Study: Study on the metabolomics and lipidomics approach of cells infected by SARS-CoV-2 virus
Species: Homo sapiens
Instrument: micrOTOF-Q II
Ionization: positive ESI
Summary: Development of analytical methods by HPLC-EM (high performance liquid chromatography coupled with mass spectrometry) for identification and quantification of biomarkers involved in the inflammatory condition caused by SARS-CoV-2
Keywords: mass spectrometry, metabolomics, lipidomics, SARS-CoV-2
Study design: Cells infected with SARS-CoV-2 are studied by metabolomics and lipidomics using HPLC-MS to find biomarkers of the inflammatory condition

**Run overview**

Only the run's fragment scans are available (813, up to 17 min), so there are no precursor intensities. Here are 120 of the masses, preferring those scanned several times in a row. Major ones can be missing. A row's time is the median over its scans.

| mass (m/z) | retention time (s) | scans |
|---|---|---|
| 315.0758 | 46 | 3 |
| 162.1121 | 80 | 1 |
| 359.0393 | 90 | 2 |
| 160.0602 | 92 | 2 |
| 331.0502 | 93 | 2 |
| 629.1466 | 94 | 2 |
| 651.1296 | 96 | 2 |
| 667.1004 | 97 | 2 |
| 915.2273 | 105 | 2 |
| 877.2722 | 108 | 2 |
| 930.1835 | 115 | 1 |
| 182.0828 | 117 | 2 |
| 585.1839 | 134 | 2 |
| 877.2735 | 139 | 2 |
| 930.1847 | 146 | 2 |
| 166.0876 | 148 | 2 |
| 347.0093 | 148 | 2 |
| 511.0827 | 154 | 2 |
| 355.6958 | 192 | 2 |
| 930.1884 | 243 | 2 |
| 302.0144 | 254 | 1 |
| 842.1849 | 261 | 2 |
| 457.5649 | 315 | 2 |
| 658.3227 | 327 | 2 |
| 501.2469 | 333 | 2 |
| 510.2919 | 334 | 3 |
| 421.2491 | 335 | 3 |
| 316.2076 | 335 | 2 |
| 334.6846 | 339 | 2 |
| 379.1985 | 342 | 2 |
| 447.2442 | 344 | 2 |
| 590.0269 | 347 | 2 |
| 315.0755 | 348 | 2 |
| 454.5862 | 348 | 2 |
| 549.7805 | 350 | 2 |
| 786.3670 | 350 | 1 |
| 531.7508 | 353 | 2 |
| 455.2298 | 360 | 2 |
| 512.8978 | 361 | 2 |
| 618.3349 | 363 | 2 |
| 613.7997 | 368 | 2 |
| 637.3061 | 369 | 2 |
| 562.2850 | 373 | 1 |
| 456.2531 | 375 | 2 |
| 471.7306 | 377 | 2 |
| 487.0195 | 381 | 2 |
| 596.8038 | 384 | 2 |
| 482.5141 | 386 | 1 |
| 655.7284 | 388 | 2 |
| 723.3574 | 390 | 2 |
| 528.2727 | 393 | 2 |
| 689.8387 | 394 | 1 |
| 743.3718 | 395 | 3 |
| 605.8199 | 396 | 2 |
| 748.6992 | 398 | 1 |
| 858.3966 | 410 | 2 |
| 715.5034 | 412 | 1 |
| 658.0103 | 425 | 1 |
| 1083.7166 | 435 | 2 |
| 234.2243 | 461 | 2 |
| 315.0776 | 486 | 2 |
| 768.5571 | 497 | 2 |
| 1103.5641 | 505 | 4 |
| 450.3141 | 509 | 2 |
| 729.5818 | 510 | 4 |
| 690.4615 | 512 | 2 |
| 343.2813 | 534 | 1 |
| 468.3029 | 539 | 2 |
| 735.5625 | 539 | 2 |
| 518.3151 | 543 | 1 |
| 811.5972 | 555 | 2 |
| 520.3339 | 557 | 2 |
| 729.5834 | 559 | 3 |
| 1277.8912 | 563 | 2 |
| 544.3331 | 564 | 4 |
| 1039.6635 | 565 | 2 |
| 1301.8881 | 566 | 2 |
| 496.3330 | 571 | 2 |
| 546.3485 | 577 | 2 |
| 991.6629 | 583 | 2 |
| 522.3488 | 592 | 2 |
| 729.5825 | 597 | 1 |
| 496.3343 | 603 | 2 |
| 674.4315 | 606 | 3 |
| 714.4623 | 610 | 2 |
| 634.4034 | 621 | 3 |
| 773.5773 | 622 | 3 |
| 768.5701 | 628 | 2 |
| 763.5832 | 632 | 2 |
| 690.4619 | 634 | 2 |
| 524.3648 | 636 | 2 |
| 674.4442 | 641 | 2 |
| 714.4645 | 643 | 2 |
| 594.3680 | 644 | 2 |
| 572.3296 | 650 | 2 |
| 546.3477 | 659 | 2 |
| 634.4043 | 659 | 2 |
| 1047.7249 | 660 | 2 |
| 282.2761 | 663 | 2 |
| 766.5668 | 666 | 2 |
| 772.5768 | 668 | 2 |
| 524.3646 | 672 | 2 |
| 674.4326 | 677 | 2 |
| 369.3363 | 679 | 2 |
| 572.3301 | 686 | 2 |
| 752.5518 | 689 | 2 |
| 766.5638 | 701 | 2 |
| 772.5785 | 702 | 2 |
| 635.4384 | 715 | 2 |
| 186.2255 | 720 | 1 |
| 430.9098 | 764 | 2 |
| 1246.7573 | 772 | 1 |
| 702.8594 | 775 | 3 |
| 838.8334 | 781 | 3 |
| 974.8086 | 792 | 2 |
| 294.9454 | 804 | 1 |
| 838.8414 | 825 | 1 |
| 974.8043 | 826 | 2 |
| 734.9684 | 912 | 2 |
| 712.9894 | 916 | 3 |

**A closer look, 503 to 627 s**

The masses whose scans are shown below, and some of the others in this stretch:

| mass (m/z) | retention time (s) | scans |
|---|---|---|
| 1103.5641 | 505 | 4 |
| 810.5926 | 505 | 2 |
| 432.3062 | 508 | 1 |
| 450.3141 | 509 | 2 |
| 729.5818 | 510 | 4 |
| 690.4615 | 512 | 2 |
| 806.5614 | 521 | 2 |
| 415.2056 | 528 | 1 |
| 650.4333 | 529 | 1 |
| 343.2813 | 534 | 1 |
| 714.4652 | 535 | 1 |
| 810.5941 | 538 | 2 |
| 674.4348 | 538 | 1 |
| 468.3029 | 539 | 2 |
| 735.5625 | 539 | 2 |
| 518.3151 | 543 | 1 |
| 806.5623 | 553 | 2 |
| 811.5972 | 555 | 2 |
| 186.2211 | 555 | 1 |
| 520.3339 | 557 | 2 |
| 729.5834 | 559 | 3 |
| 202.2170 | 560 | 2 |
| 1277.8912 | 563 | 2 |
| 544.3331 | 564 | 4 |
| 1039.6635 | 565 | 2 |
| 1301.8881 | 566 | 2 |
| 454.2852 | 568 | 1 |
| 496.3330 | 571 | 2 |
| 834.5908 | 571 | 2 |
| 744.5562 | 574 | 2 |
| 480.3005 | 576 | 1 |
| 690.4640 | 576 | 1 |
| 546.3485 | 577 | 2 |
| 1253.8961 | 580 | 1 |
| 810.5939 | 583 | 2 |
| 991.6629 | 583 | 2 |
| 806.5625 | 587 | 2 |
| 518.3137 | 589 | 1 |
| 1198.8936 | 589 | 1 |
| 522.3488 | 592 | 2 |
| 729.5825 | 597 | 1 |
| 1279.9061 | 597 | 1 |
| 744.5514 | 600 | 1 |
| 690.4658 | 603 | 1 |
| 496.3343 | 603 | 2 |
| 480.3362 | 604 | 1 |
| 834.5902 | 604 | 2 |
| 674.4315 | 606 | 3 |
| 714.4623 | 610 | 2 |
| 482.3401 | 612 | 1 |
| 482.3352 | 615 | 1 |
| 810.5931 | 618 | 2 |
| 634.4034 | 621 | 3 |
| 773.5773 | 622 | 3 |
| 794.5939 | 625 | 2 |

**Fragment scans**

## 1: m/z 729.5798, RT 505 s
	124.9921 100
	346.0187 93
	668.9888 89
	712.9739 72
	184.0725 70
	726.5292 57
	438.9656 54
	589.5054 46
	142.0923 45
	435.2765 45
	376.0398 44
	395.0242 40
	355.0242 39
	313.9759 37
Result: Ion formula probably C41H82N2O6P+. This scan alone may not settle the call.

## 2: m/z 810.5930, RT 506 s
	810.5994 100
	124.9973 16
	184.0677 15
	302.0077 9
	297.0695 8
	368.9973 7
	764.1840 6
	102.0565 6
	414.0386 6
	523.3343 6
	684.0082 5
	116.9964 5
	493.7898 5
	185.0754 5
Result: Composition C46H85NO8P+; not identified further.

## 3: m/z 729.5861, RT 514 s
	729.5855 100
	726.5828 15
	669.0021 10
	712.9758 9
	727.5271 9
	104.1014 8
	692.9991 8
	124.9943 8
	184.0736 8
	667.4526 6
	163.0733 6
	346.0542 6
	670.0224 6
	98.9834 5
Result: SM 36:2;O2, C41H81N2O6P, [M+H]+; sphingomyelin by its class-specific fragments.
Peak formulas, by exact mass:
  98.9834 H4O4P+
  163.0733 C10H11O2+
  729.5855 precursor

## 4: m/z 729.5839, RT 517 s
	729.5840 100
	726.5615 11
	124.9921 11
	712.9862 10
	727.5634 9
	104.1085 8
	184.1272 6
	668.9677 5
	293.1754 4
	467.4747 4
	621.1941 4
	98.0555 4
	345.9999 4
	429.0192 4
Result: Ion formula probably C41H82N2O6P+.

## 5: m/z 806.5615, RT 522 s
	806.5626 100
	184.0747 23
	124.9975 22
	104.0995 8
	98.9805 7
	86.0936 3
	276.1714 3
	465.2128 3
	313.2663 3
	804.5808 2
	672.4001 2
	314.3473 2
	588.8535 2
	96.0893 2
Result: Probably PC 38:6, C46H80NO8P, as [M+H]+.

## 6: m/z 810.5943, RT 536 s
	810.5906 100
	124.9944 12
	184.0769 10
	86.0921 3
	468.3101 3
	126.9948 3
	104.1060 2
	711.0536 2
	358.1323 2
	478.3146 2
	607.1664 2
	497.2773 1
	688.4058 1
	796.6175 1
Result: Composition C46H85NO8P+; not identified further.

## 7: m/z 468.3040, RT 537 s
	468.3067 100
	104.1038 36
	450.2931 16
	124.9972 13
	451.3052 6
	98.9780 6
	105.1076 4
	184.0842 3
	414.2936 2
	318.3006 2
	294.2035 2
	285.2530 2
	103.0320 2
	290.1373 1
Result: Ion formula probably C22H47NO7P+. This scan alone may not settle the call.

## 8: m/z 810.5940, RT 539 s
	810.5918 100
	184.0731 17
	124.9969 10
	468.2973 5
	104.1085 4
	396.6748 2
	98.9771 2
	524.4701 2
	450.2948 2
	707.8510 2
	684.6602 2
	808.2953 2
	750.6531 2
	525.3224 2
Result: phosphatidylcholine; PC 38:4; C46H84NO8P; [M+H]+. Only the total of carbons and double bonds is known.
Peak formulas, by exact mass:
  184.0731 C5H15NO4P+
  450.2948 C22H45NO6P+
  468.2973 C26H45O5P+•
  810.5918 precursor

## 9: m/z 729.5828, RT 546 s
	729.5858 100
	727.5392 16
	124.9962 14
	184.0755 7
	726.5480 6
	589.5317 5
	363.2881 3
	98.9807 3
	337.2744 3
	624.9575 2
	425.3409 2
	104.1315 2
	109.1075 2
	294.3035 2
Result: Ion formula probably C41H82N2O6P+.

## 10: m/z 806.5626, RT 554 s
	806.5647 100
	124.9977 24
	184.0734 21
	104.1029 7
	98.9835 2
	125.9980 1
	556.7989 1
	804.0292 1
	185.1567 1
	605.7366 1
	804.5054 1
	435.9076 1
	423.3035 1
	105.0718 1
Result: Level 3: PC 38:6 | C46H80NO8P | [M+H]+.
Peak formulas, by exact mass:
  98.9835 H4O4P+
  423.3035 C32H39+
  806.5647 precursor

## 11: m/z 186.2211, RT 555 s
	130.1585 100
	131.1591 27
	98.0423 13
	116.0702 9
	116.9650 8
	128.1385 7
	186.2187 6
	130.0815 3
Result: Composition C12H28N+; not identified further. (p = 0.92). Class: Organonitrogen compounds.
Peak formulas, by exact mass:
  130.1585 C8H20N+ (C4H8 lost)
  186.2187 precursor

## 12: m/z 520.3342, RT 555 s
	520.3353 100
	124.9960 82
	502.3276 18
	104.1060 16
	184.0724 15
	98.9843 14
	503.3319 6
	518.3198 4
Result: Composition C26H51NO7P+; not identified further.

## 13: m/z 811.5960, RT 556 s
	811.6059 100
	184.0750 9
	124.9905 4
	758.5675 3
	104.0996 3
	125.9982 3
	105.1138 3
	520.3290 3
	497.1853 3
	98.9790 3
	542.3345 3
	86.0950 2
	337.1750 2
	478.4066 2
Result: Ion formula probably C46H85NO8P+. The selected precursor is its M+1 isotope peak.

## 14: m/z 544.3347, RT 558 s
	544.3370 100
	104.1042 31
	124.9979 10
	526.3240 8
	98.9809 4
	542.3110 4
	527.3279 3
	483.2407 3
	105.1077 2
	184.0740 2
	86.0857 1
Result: Ion formula probably C28H51NO7P+.

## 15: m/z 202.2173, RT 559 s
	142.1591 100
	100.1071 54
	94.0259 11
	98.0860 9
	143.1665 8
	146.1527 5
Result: Likely formula C12H27NO ([M+H]+, ion C12H28NO+). (p = 0.82).
Peak formulas, by exact mass:
  142.1591 C9H20N+ (C3H8O lost)
  146.1527 C8H20NO+ (C4H8 lost)

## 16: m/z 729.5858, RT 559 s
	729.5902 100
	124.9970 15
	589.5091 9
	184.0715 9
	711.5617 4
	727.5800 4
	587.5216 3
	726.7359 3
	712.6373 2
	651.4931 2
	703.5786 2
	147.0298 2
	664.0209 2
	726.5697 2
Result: sphingomyelin; SM 36:2;O2; C41H81N2O6P; [M+H]+.
Peak formulas, by exact mass:
  124.9970 C4HN2O3+
  147.0298 C8H5NO2+•
  184.0715 C5H15NO4P+
  651.4931 C38H70NO5P+•
  729.5902 precursor

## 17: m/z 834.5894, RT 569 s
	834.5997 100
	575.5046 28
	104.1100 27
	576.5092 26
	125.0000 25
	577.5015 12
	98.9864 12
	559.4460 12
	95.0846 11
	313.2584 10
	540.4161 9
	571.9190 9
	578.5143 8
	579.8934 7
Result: Ion formula probably C46H86NNaO8P+.

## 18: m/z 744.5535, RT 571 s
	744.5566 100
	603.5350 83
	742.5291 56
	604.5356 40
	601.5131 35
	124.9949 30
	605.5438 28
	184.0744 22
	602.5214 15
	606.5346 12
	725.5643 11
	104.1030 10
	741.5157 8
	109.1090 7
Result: Precursor loses C2H8NO4P to 603.5350.

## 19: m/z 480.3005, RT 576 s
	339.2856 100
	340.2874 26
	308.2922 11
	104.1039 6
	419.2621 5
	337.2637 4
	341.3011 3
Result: Likely formula C23H46NO7P ([M+H]+, ion C23H47NO7P+). (p = 0.92).
Peak formulas, by exact mass:
  308.2922 C20H38NO+
  339.2856 C21H39O3+

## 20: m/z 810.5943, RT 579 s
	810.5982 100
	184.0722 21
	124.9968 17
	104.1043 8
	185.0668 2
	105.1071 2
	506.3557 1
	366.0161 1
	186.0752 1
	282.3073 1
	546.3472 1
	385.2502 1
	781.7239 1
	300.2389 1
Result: phosphatidylcholine; PC 38:4; C46H84NO8P; [M+H]+.
Peak formulas, by exact mass:
  184.0722 C5H15NO4P+
  185.0668 C8H11NO4+•
  506.3557 C26H53NO6P+
  810.5982 precursor

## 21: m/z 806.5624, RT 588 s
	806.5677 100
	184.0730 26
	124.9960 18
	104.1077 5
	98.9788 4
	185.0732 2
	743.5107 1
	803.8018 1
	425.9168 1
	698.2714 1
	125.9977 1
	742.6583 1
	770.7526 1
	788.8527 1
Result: Lipid: PC 38:6 (C46H80NO8P, [M+H]+).
Peak formulas, by exact mass:
  184.0730 C5H15NO4P+
  806.5677 precursor

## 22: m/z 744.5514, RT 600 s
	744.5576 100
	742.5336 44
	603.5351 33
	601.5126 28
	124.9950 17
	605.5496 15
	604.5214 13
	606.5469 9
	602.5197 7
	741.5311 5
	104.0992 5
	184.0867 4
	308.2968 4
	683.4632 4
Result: Fragments are those of a phosphatidylethanolamine. Mass fits PE 36:2, C41H78NO8P, as [M+H]+.
Peak formulas, by exact mass:
  601.5126 C39H69O4+
  602.5197 C35H73NO4P+
  605.5496 C39H73O4+
  744.5576 precursor

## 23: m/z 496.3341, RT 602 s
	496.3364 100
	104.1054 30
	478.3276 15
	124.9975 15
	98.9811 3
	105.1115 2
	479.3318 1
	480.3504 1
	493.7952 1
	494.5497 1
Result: Composition C24H51NO7P+; not identified further. (p = 0.98).
Peak formulas, by exact mass:
  104.1054 C5H14NO+
  478.3276 C24H49NO6P+ (H2O lost)
  496.3364 precursor

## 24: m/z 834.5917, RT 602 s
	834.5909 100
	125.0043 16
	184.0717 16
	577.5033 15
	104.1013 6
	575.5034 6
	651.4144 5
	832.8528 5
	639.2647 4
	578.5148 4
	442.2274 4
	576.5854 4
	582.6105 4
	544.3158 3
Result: PC 40:6, C48H84NO8P, [M+H]+; phosphatidylcholine by its class-specific fragments.
Peak formulas, by exact mass:
  184.0717 C5H15NO4P+
  544.3158 C28H49O8P+•
  834.5909 precursor

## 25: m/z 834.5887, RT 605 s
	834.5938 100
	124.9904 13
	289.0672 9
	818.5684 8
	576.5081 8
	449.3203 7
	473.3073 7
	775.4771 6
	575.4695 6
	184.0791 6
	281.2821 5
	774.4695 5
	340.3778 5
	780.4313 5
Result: Ion formula probably C48H85NO8P+. This scan alone may not settle the call.

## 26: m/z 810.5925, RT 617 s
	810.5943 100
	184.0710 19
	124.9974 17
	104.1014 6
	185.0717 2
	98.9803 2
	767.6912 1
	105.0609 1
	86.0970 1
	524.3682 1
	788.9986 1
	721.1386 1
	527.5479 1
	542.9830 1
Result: Fragments are those of a phosphatidylcholine. Mass fits PC 38:4, C46H84NO8P, as [M+H]+. Sum composition; the individual chains are not resolved.
Peak formulas, by exact mass:
  524.3682 C26H55NO7P+
  810.5943 precursor

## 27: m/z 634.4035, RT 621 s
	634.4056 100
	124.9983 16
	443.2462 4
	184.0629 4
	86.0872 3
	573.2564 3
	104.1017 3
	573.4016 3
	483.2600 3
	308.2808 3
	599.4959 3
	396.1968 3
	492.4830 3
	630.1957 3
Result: Ion formula probably C32H61NO9P+.

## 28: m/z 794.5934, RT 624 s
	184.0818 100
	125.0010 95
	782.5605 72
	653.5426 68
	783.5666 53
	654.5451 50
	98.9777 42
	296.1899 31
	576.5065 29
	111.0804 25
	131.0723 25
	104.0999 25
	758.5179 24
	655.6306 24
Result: Fragments with one fitting formula: 111.0804 C7H11O+.

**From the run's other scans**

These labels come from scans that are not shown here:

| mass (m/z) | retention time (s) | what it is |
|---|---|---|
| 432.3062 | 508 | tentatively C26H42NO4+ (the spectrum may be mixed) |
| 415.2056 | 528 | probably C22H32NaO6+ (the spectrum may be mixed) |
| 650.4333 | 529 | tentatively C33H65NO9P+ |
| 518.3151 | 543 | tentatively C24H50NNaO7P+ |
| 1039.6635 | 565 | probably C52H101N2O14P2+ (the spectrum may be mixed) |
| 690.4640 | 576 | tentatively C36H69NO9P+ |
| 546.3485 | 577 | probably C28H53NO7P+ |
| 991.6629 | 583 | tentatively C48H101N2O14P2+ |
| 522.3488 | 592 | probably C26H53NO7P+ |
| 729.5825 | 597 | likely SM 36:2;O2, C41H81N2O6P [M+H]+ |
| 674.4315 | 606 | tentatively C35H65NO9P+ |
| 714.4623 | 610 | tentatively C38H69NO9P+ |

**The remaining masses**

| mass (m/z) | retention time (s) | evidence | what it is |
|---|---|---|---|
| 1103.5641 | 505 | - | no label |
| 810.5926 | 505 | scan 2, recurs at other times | probably C46H85NO8P+ (perhaps background, or a peak's tail) |
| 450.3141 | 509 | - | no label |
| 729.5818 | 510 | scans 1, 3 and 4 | SM 36:2;O2, C41H81N2O6P [M+H]+ |
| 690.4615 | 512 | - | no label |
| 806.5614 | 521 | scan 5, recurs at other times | likely PC 38:6, C46H80NO8P [M+H]+ (perhaps background, or a peak's tail) |
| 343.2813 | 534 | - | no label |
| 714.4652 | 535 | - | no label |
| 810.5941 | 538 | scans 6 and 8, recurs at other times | PC 38:4, C46H84NO8P [M+H]+ (perhaps background, or a peak's tail) |
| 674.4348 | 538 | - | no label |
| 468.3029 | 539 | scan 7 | tentatively C22H47NO7P+ |
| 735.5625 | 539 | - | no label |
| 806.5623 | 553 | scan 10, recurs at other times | PC 38:6, C46H80NO8P [M+H]+ (perhaps background, or a peak's tail) |
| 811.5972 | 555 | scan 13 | perhaps an isotope peak of C46H85NO8P+ |
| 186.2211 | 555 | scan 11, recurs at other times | C12H28N+ (perhaps background, or a peak's tail) |
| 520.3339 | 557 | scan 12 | probably C26H51NO7P+ |
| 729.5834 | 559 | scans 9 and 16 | SM 36:2;O2, C41H81N2O6P [M+H]+ |
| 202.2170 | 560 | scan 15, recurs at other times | probably C12H27NO [M+H]+ (perhaps background, or a peak's tail) |
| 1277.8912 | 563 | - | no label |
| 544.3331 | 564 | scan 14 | tentatively C28H51NO7P+ |
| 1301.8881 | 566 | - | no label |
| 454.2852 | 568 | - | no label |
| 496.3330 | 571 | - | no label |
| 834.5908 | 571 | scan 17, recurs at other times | tentatively C46H86NNaO8P+ (perhaps background, or a peak's tail) |
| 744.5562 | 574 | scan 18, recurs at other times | no label (perhaps background, or a peak's tail) |
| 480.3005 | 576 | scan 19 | probably C23H46NO7P [M+H]+ |
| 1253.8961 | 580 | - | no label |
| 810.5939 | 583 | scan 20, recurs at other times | PC 38:4, C46H84NO8P [M+H]+ (perhaps background, or a peak's tail) |
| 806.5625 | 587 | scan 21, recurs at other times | PC 38:6, C46H80NO8P [M+H]+ (perhaps background, or a peak's tail) |
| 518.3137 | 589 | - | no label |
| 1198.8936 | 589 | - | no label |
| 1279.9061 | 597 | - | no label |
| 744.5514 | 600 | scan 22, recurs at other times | PE 36:2, C41H78NO8P [M+H]+ (perhaps background, or a peak's tail) |
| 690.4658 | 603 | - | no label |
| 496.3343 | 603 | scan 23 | C24H51NO7P+ |
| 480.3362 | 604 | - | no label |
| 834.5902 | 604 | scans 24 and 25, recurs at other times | PC 40:6, C48H84NO8P [M+H]+ (perhaps background, or a peak's tail) |
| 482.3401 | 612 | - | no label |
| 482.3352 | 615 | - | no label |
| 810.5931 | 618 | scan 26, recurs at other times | PC 38:4, C46H84NO8P [M+H]+ (perhaps background, or a peak's tail) |
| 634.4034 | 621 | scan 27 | tentatively C32H61NO9P+ |
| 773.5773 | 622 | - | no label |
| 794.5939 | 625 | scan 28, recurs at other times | no label (perhaps background, or a peak's tail) |